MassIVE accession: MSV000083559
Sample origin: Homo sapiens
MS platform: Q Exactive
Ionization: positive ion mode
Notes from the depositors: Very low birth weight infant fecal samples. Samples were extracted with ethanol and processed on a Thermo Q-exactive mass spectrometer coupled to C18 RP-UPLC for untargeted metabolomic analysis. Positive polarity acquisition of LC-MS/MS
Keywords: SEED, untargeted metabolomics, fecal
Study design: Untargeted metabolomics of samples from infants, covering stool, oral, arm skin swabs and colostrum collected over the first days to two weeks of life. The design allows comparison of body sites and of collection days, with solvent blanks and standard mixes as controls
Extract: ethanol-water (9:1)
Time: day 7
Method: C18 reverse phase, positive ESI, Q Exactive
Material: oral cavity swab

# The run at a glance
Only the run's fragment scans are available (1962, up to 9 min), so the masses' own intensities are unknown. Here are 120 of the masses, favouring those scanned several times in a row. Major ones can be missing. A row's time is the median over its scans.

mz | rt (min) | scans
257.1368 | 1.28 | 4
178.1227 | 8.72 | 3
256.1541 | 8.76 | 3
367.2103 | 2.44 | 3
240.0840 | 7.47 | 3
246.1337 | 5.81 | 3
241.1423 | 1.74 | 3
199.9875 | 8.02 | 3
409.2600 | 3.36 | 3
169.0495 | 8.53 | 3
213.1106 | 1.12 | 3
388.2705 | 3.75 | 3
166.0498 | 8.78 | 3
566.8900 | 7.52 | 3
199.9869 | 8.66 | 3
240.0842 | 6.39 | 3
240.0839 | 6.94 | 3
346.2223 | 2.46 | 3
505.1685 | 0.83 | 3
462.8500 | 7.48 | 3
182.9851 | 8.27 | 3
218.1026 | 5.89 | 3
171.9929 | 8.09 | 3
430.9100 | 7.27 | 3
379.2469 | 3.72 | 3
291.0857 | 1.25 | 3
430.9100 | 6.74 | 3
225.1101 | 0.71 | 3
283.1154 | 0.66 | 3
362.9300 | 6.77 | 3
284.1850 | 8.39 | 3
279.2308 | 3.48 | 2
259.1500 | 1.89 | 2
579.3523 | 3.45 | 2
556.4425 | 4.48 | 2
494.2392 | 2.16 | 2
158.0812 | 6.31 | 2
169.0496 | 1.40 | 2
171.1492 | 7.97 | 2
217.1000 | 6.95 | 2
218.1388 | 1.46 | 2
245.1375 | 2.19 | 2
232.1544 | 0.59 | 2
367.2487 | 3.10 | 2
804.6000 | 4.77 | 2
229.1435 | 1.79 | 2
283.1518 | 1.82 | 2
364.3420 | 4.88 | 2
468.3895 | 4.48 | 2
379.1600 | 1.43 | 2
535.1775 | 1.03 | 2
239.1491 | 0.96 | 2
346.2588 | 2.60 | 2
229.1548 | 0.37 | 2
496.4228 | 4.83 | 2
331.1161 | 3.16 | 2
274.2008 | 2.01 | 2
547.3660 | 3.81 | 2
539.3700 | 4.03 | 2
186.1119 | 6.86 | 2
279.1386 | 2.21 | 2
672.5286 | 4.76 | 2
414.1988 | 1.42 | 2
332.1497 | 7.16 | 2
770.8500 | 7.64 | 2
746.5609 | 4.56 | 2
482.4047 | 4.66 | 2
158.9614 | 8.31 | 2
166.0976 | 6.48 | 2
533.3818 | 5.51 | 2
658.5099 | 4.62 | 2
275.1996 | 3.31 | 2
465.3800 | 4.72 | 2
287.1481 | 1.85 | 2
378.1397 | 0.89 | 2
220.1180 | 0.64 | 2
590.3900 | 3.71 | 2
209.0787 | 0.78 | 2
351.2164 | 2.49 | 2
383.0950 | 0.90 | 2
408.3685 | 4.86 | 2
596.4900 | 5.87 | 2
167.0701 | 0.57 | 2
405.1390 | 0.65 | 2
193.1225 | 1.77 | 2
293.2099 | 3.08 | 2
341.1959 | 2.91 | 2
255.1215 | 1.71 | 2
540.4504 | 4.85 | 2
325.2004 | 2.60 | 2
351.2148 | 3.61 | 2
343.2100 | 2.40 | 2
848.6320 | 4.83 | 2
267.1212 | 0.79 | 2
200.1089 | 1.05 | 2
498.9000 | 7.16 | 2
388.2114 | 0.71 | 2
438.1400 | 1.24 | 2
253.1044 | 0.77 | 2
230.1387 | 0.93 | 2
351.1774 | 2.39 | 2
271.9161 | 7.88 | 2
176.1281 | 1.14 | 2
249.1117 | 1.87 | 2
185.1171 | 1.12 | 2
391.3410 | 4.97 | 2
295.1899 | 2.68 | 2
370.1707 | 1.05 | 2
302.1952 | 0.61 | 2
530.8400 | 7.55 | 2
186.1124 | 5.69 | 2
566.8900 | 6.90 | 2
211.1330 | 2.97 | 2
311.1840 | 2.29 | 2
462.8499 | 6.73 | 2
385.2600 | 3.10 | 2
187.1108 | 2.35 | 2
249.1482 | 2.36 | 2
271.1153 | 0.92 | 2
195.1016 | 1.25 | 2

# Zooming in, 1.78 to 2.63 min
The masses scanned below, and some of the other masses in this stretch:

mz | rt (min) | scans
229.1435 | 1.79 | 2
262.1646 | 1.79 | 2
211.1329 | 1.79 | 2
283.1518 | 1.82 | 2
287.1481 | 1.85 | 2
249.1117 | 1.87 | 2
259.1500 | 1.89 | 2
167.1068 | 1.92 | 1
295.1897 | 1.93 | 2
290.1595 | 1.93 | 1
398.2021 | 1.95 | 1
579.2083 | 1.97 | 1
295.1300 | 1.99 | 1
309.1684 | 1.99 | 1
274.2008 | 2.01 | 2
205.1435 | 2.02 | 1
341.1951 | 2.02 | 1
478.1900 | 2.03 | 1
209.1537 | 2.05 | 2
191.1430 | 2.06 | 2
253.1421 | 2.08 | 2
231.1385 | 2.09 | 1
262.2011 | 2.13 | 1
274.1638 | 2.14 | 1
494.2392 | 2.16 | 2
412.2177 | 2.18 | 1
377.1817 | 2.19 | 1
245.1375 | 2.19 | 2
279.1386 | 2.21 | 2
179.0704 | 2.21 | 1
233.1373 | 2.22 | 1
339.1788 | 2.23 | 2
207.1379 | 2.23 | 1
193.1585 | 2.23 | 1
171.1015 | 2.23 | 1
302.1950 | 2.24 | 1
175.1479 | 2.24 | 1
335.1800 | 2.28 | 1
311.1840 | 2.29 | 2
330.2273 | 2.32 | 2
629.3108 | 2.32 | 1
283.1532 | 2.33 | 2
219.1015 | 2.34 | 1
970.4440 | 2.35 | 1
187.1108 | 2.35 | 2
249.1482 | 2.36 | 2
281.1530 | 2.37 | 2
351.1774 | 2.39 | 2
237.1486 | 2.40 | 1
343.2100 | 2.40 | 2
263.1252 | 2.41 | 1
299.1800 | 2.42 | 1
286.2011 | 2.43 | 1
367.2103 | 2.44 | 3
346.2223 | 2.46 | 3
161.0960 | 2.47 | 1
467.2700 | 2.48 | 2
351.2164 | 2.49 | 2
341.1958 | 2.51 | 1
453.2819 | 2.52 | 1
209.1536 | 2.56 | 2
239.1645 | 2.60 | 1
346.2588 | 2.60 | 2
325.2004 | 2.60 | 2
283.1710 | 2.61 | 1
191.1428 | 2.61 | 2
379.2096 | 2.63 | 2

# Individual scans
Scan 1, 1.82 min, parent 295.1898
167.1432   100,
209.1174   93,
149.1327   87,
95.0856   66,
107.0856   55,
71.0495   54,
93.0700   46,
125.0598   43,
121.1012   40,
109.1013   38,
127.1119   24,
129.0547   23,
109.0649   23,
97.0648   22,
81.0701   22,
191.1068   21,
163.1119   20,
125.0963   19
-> C17H27O4+; most likely C17H26O4 as [M+H]+. No structure assigned.
Annotated peaks:
71.0495 C4H7O+
81.0701 C6H9+
93.0700 C7H9+
95.0856 C7H11+
97.0648 C6H9O+
107.0856 C8H11+
109.0649 C7H9O+
109.1013 C8H13+
125.0598 C7H9O2+
127.1119 C8H15O+
129.0547 C6H9O3+
149.1327 C11H17+
163.1119 C11H15O+
167.1432 C11H19O+
191.1068 C12H15O2+
209.1174 C12H17O3+

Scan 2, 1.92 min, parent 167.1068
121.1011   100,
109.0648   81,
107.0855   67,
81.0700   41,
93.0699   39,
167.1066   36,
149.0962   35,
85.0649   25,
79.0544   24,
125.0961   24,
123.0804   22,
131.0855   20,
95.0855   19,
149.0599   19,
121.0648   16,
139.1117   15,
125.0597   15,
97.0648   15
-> Ion formula C10H15O2+; adduct and structure open.
Annotated peaks:
79.0544 C6H7+
81.0700 C6H9+
85.0649 C5H9O+
93.0699 C7H9+
95.0855 C7H11+
97.0648 C6H9O+
107.0855 C8H11+
109.0648 C7H9O+
121.0648 C8H9O+
125.0597 C7H9O2+
131.0855 C10H11+
139.1117 C9H15O+
149.0962 C10H13O+
167.1066 C10H15O2+ precursor

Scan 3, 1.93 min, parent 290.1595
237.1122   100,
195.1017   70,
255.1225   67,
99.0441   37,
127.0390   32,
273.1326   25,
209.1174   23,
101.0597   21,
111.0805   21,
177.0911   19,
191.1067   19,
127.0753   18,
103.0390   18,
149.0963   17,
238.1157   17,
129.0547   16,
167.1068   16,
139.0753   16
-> Ion formula C13H24NO6+; adduct and structure open.
Annotated peaks:
99.0441 C5H7O2+
101.0597 C5H9O2+
103.0390 C4H7O3+
111.0805 C7H11O+
127.0390 C6H7O3+
127.0753 C7H11O2+
129.0547 C6H9O3+
139.0753 C8H11O2+
149.0963 C10H13O+
167.1068 C10H15O2+
177.0911 C11H13O2+
191.1067 C12H15O2+
195.1017 C11H15O3+
209.1174 C12H17O3+
237.1122 C13H17O4+
255.1225 C13H19O5+
273.1326 C13H21O6+

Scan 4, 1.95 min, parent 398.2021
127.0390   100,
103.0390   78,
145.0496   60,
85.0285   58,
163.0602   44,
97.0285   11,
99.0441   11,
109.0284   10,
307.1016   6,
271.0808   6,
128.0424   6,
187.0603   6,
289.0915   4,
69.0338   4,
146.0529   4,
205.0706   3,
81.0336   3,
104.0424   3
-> C16H32NO10+; most likely C16H28O10 as [M+NH4]+. No structure assigned.
Candidates for C16H28O10 [M+NH4]+, with the chance of each:
CCC(C)OC1OC(COC(=O)CC(C)(O)CC(=O)O)C(O)C(O)C1O (in silico): 9%
CCCCOC1OC(COC(=O)CC(C)(O)CC(=O)O)C(O)C(O)C1O (in silico): 4%
CC(C)COC1OC(COC(=O)CC(C)(O)CC(=O)O)C(O)C(O)C1O (in silico): 3%
not listed: 84%
Annotated peaks:
85.0285 C4H5O2+
97.0285 C5H5O2+
99.0441 C5H7O2+
103.0390 C4H7O3+
109.0284 C6H5O2+
127.0390 C6H7O3+
145.0496 C6H9O4+
163.0602 C6H11O5+
187.0603 C8H11O5+

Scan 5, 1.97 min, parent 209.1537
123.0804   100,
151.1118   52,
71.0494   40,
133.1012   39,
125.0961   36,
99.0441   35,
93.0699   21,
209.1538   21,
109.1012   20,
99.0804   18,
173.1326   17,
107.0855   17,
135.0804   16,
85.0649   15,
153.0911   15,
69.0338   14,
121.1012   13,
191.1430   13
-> Ion formula C13H21O2+; adduct and structure open.
Annotated peaks:
69.0338 C4H5O+
71.0494 C4H7O+
85.0649 C5H9O+
93.0699 C7H9+
99.0441 C5H7O2+
99.0804 C6H11O+
107.0855 C8H11+
109.1012 C8H13+
151.1118 C10H15O+
153.0911 C9H13O2+
173.1326 C13H17+
191.1430 C13H19O+
209.1538 C13H21O2+ precursor

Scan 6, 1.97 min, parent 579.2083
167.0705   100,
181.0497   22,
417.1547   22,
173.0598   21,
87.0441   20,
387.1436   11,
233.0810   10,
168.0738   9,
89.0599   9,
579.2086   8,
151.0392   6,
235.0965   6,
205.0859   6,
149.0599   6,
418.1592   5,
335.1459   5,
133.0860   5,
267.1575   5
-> Ion formula C28H35O13+; adduct and structure open. Class: Lignan glycosides.
Candidates for C28H36O14 [M+H-H2O]+, with the chance of each:
COc1cc(C2OCC3(OC4OC(CO)C(O)C(O)C4O)C(c4cc(OC)c(O)c(OC)c4)OCC23)cc(OC)c1O: 15%
not listed: 85%
Annotated peaks:
87.0441 C4H7O2+
89.0599 C4H9O2+
149.0599 C9H9O2+
151.0392 C8H7O3+
167.0705 C9H11O3+
173.0598 C11H9O2+
181.0497 C9H9O4+
205.0859 C12H13O3+
233.0810 C13H13O4+
235.0965 C13H15O4+
267.1575 C15H23O4+
387.1436 C21H23O7+
417.1547 C22H25O8+
579.2086 C28H35O13+ precursor

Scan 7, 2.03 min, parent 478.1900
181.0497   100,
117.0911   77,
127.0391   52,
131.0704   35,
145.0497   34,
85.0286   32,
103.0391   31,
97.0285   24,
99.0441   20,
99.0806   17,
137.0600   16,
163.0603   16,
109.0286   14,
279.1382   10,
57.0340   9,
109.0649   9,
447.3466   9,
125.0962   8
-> Fragments with one fitting formula: 103.0391 C4H7O3+, 85.0286 C4H5O2+, 57.0340 C3H5O+. Candidate ion formulas, none certain: C20H32NO12+ 0.38.

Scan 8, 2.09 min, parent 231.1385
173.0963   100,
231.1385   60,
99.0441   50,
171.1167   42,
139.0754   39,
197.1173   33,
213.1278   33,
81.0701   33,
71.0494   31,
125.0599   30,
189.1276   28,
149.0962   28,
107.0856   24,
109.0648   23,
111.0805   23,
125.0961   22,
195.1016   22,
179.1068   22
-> Ion formula C15H19O2+; adduct and structure open.
Annotated peaks:
71.0494 C4H7O+
81.0701 C6H9+
99.0441 C5H7O2+
107.0856 C8H11+
109.0648 C7H9O+
111.0805 C7H11O+
125.0599 C7H9O2+
139.0754 C8H11O2+
149.0962 C10H13O+
171.1167 C13H15+
173.0963 C12H13O+
179.1068 C11H15O2+
189.1276 C13H17O+
213.1278 C15H17O+
231.1385 C15H19O2+ precursor

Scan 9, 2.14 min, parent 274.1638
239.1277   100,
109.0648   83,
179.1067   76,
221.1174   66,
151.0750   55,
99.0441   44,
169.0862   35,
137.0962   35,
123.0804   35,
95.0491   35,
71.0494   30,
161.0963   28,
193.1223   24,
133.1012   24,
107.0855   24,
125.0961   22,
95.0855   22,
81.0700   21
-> Ion formula C13H24NO5+; adduct and structure open.
Annotated peaks:
71.0494 C4H7O+
81.0700 C6H9+
95.0491 C6H7O+
95.0855 C7H11+
99.0441 C5H7O2+
107.0855 C8H11+
109.0648 C7H9O+
137.0962 C9H13O+
161.0963 C11H13O+
169.0862 C9H13O3+
179.1067 C11H15O2+
193.1223 C12H17O2+
221.1174 C13H17O3+
239.1277 C13H19O4+

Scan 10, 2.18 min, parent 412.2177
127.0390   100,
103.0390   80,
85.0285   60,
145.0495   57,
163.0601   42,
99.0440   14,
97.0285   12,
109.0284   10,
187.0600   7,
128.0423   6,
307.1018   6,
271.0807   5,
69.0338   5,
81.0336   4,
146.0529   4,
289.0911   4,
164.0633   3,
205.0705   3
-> C17H34NO10+; most likely C17H30O10 as [M+NH4]+. No structure assigned.
Candidates for C17H30O10 [M+NH4]+, with the chance of each:
CCCC(C)OC1OC(COC(=O)CC(C)(O)CC(=O)O)C(O)C(O)C1O: 24%
CC(C)CCOC1OC(COC(=O)CC(C)(O)CC(=O)O)C(O)C(O)C1O (in silico): 3%
not listed: 73%
Annotated peaks:
69.0338 C4H5O+
81.0336 C5H5O+
85.0285 C4H5O2+
97.0285 C5H5O2+
99.0440 C5H7O2+
103.0390 C4H7O3+
109.0284 C6H5O2+
127.0390 C6H7O3+
145.0495 C6H9O4+
163.0601 C6H11O5+
187.0600 C8H11O5+

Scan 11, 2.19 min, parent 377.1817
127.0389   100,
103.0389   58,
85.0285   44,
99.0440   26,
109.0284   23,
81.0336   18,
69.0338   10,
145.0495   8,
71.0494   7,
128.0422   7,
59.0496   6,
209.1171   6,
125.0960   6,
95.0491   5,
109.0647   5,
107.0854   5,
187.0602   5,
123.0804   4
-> Appears at about the same time as scan 10, and together they fit one molecule, C17H30O10, as [M+NH4]+ there and [M+H-H2O]+ here. The ion is then C17H29O9+.
Candidates for C17H30O10 [M+H-H2O]+, with the chance of each:
CCCC(C)OC1OC(COC(=O)CC(C)(O)CC(=O)O)C(O)C(O)C1O: 11%
not listed: 89%
Annotated peaks:
59.0496 C3H7O+
69.0338 C4H5O+
71.0494 C4H7O+
81.0336 C5H5O+
85.0285 C4H5O2+
95.0491 C6H7O+
99.0440 C5H7O2+
103.0389 C4H7O3+
107.0854 C8H11+
109.0284 C6H5O2+
109.0647 C7H9O+
127.0389 C6H7O3+
145.0495 C6H9O4+
187.0602 C8H11O5+
209.1171 C12H17O3+

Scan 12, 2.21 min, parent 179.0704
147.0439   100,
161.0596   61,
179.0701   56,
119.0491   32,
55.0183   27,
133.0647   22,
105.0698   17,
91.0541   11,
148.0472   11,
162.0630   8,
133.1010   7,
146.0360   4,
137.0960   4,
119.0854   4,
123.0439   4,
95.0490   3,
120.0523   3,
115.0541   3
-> Neutral formula C10H10O3 ([M+H]+); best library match Coniferyl aldehyde, SMILES COc1cc(C=CC=O)ccc1O. Stereochemistry is not determined.
Annotated peaks:
55.0183 C3H3O+
91.0541 C7H7+ benzyl/tropylium
95.0490 C6H7O+
105.0698 C8H9+
115.0541 C9H7+
119.0491 C8H7O+
123.0439 C7H7O2+ from *c1ccc(O)c(OC)c1
133.0647 C9H9O+
147.0439 C9H7O2+ coumaroyl acylium
161.0596 C10H9O2+
179.0701 C10H11O3+ precursor

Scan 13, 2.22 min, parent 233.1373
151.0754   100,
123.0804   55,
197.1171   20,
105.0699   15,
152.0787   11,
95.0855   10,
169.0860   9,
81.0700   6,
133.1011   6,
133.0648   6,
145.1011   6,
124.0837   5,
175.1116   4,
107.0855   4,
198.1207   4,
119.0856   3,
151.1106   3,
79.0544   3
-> C11H21O5+; most likely C11H20O5 as [M+H]+. No structure assigned.
Annotated peaks:
81.0700 C6H9+
95.0855 C7H11+
105.0699 C8H9+
133.0648 C9H9O+
151.0754 C9H11O2+
169.0860 C9H13O3+
197.1171 C11H17O3+

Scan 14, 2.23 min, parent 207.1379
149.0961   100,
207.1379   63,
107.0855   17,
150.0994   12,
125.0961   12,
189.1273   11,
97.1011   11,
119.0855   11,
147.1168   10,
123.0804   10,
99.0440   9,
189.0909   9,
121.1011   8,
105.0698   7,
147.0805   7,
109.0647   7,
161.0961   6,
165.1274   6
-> Ion formula C13H19O2+; adduct and structure open.
Annotated peaks:
97.1011 C7H13+
99.0440 C5H7O2+
105.0698 C8H9+
107.0855 C8H11+
109.0647 C7H9O+
119.0855 C9H11+
147.0805 C10H11O+
147.1168 C11H15+
149.0961 C10H13O+
161.0961 C11H13O+
165.1274 C11H17O+
189.1273 C13H17O+
207.1379 C13H19O2+ precursor

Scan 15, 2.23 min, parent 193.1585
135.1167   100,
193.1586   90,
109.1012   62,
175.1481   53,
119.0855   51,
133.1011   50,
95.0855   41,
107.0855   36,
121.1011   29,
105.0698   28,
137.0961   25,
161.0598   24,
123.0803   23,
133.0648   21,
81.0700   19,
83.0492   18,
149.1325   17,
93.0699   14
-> Ion formula C13H21O+; adduct and structure open.
Annotated peaks:
81.0700 C6H9+
83.0492 C5H7O+
93.0699 C7H9+
95.0855 C7H11+
105.0698 C8H9+
107.0855 C8H11+
109.1012 C8H13+
119.0855 C9H11+
135.1167 C10H15+
137.0961 C9H13O+
149.1325 C11H17+
175.1481 C13H19+
193.1586 C13H21O+ precursor

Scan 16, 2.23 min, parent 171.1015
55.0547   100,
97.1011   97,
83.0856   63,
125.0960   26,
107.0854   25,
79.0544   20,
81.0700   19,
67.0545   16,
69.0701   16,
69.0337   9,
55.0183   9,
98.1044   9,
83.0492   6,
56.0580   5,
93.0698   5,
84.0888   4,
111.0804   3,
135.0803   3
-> Ion formula C9H15O3+; adduct and structure open.
Annotated peaks:
55.0183 C3H3O+
55.0547 C4H7+
67.0545 C5H7+
69.0337 C4H5O+
69.0701 C5H9+
79.0544 C6H7+
81.0700 C6H9+
83.0492 C5H7O+
83.0856 C6H11+
93.0698 C7H9+
97.1011 C7H13+
107.0854 C8H11+

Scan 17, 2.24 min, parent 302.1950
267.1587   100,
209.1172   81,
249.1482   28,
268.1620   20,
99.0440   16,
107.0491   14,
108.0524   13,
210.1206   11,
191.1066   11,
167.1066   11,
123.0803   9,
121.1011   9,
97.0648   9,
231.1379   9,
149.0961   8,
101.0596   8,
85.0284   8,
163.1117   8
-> C15H28NO5+; most likely C15H24O5 as [M+NH4]+. No structure assigned.
Annotated peaks:
85.0284 C4H5O2+
97.0648 C6H9O+
99.0440 C5H7O2+
101.0596 C5H9O2+
107.0491 C7H7O+
149.0961 C10H13O+
163.1117 C11H15O+
167.1066 C10H15O2+
191.1066 C12H15O2+
209.1172 C12H17O3+
231.1379 C15H19O2+
249.1482 C15H21O3+
267.1587 C15H23O4+

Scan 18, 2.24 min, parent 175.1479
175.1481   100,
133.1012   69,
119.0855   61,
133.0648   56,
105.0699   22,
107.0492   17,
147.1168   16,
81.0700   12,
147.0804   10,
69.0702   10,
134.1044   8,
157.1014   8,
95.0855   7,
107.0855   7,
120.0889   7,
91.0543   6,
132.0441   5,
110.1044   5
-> Ion formula C13H19+; adduct and structure open.
Annotated peaks:
69.0702 C5H9+
81.0700 C6H9+
91.0543 C7H7+
95.0855 C7H11+
105.0699 C8H9+
107.0855 C8H11+
119.0855 C9H11+
147.1168 C11H15+
175.1481 C13H19+ precursor

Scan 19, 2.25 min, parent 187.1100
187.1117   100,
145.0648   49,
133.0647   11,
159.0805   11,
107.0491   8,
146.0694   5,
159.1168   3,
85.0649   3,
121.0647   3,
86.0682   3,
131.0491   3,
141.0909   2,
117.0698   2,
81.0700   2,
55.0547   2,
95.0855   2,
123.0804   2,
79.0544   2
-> C13H15O+; most likely C13H14O as [M+H]+. No structure assigned.
Annotated peaks:
55.0547 C4H7+
81.0700 C6H9+
85.0649 C5H9O+
95.0855 C7H11+
107.0491 C7H7O+
117.0698 C9H9+
121.0647 C8H9O+
131.0491 C9H7O+
133.0647 C9H9O+
145.0648 C10H9O+
159.0805 C11H11O+
159.1168 C12H15+
187.1117 C13H15O+ precursor

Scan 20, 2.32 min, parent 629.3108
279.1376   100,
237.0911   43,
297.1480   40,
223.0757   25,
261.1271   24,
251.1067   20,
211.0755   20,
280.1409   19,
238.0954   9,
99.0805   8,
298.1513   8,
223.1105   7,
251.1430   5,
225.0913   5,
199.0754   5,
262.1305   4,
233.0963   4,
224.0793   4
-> Ion formula C38H45O8+; adduct and structure open.
Annotated peaks:
99.0805 C6H11O+
199.0754 C13H11O2+
211.0755 C14H11O2+
223.0757 C15H11O2+
223.1105 C16H15O+
225.0913 C15H13O2+
237.0911 C16H13O2+
251.1067 C17H15O2+
251.1430 C18H19O+
261.1271 C19H17O+
279.1376 C19H19O2+
297.1480 C19H21O3+

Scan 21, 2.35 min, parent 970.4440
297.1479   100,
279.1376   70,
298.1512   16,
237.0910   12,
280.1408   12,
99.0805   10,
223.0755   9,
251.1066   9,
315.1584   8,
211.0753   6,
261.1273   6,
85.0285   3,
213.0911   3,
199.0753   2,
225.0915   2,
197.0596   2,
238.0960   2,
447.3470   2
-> C50H68NO18+; most likely C25H32O9 as [2M+NH4]+. No structure assigned. Another ion of the same compound would help confirm this.
Annotated peaks:
99.0805 C6H11O+
211.0753 C14H11O2+
223.0755 C15H11O2+
237.0910 C16H13O2+
251.1066 C17H15O2+
261.1273 C19H17O+
279.1376 C19H19O2+
297.1479 C19H21O3+
315.1584 C19H23O4+

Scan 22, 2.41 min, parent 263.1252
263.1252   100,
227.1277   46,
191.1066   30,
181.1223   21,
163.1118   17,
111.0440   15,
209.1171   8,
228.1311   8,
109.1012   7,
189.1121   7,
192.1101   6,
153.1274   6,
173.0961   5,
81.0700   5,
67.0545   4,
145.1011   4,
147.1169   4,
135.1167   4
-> Ion formula C13H20NaO4+; adduct and structure open. Another ion of the same compound would help confirm this.
Annotated peaks:
67.0545 C5H7+
81.0700 C6H9+
109.1012 C8H13+
111.0440 C6H7O2+
135.1167 C10H15+
145.1011 C11H13+
147.1169 C11H15+
153.1274 C10H17O+
163.1118 C11H15O+
173.0961 C12H13O+
181.1223 C11H17O2+
189.1121 C9H17O4+
191.1066 C12H15O2+
209.1171 C12H17O3+
227.1277 C12H19O4+
263.1252 C13H20NaO4+ precursor

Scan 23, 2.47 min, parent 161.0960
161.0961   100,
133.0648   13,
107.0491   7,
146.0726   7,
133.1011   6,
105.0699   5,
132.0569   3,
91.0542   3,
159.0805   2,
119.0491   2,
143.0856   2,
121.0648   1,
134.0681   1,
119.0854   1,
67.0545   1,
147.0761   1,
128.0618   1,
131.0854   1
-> Ion formula C11H13O+; adduct and structure open.
Annotated peaks:
67.0545 C5H7+
91.0542 C7H7+
105.0699 C8H9+
107.0491 C7H7O+
119.0491 C8H7O+
119.0854 C9H11+
121.0648 C8H9O+
131.0854 C10H11+
132.0569 C9H8O+•
133.0648 C9H9O+
143.0856 C11H11+
146.0726 C10H10O+•
161.0961 C11H13O+ precursor

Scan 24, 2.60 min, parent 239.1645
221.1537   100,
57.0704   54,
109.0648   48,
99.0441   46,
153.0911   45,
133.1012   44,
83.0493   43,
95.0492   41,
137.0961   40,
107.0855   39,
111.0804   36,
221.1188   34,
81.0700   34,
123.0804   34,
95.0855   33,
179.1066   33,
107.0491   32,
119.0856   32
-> Ion formula C14H23O3+; adduct and structure open.
Annotated peaks:
57.0704 C4H9+
81.0700 C6H9+
83.0493 C5H7O+
95.0492 C6H7O+
95.0855 C7H11+
99.0441 C5H7O2+
107.0491 C7H7O+
107.0855 C8H11+
109.0648 C7H9O+
111.0804 C7H11O+
119.0856 C9H11+
137.0961 C9H13O+
153.0911 C9H13O2+
179.1066 C11H15O2+
221.1537 C14H21O2+

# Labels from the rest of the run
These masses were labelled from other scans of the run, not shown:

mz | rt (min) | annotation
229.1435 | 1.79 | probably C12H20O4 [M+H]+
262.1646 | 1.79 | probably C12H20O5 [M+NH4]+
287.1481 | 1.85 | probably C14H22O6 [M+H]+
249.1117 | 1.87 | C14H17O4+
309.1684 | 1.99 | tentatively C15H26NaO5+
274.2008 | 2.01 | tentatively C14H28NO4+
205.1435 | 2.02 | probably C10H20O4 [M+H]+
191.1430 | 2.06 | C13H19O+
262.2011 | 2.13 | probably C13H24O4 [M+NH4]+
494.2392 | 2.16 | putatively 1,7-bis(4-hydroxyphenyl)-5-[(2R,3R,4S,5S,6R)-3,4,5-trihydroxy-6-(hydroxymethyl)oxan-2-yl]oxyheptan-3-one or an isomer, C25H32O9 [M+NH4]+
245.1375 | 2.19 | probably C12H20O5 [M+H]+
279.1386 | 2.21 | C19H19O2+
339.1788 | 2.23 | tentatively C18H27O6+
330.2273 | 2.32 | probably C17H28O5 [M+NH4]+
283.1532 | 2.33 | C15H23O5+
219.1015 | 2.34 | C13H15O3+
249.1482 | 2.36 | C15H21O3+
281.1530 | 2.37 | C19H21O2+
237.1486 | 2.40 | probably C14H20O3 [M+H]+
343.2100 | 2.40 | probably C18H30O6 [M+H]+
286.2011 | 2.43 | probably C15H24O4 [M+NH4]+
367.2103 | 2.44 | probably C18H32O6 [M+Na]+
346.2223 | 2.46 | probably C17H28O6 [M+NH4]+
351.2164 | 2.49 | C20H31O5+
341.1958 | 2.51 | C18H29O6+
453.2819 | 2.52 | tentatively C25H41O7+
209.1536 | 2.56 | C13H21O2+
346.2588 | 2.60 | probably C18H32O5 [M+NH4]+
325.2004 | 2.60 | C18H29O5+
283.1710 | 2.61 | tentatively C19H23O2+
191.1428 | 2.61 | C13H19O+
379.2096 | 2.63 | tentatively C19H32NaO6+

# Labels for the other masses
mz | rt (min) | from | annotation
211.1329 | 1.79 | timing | probably [M+H-H2O]+ of the molecule that gives 229.1435 (C12H20O4)
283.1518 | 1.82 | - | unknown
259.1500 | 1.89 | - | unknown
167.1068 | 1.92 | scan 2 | C10H15O2+
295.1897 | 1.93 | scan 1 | probably C17H26O4 [M+H]+
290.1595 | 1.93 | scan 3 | C13H24NO6+
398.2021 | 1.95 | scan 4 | probably C16H28O10 [M+NH4]+
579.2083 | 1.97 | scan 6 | C28H35O13+
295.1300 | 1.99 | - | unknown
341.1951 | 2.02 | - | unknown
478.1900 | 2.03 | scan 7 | unknown
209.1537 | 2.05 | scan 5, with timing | probably [M+H-2H2O]+ of the molecule that gives 262.2011 (C13H24O4)
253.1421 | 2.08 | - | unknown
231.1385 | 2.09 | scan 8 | C15H19O2+
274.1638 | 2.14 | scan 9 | C13H24NO5+
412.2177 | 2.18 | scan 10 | probably C17H30O10 [M+NH4]+
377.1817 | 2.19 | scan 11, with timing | probably [M+H-H2O]+ of the molecule that gives 412.2177 (C17H30O10)
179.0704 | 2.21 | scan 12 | putatively Coniferyl aldehyde, C10H10O3 [M+H]+
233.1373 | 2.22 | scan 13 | probably C11H20O5 [M+H]+
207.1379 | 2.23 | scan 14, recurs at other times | C13H19O2+ (perhaps background, or a peak's tail)
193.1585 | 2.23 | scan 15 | C13H21O+
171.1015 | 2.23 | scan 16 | C9H15O3+
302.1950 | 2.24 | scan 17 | probably C15H24O5 [M+NH4]+
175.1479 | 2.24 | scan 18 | C13H19+
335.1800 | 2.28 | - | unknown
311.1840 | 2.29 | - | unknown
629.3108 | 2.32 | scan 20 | C38H45O8+
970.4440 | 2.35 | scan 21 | probably C25H32O9 [2M+NH4]+
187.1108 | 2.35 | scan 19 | probably C13H14O [M+H]+
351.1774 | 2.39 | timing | probably [M+Na]+ of the molecule that gives 346.2223 (C17H28O6)
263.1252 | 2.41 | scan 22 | probably C13H20NaO4+
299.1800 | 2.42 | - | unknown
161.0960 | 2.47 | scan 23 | C11H13O+
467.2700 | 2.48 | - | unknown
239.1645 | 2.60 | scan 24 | C14H23O3+

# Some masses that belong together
- At 1.79 min, 2 masses probably come from one molecule, C12H20O4: 229.1435 [M+H]+ and 211.1329 [M+H-H2O]+.
- At 2.13 min, 2 masses probably come from one molecule, C13H24O4: 262.2011 [M+NH4]+ and 209.1537 [M+H-2H2O]+.
- At 2.18 min, 2 masses probably come from one molecule, C17H30O10: 412.2177 [M+NH4]+ and 377.1817 [M+H-H2O]+.
- At 2.46 min, 2 masses probably come from one molecule, C17H28O6: 346.2223 [M+NH4]+ and 351.1774 [M+Na]+.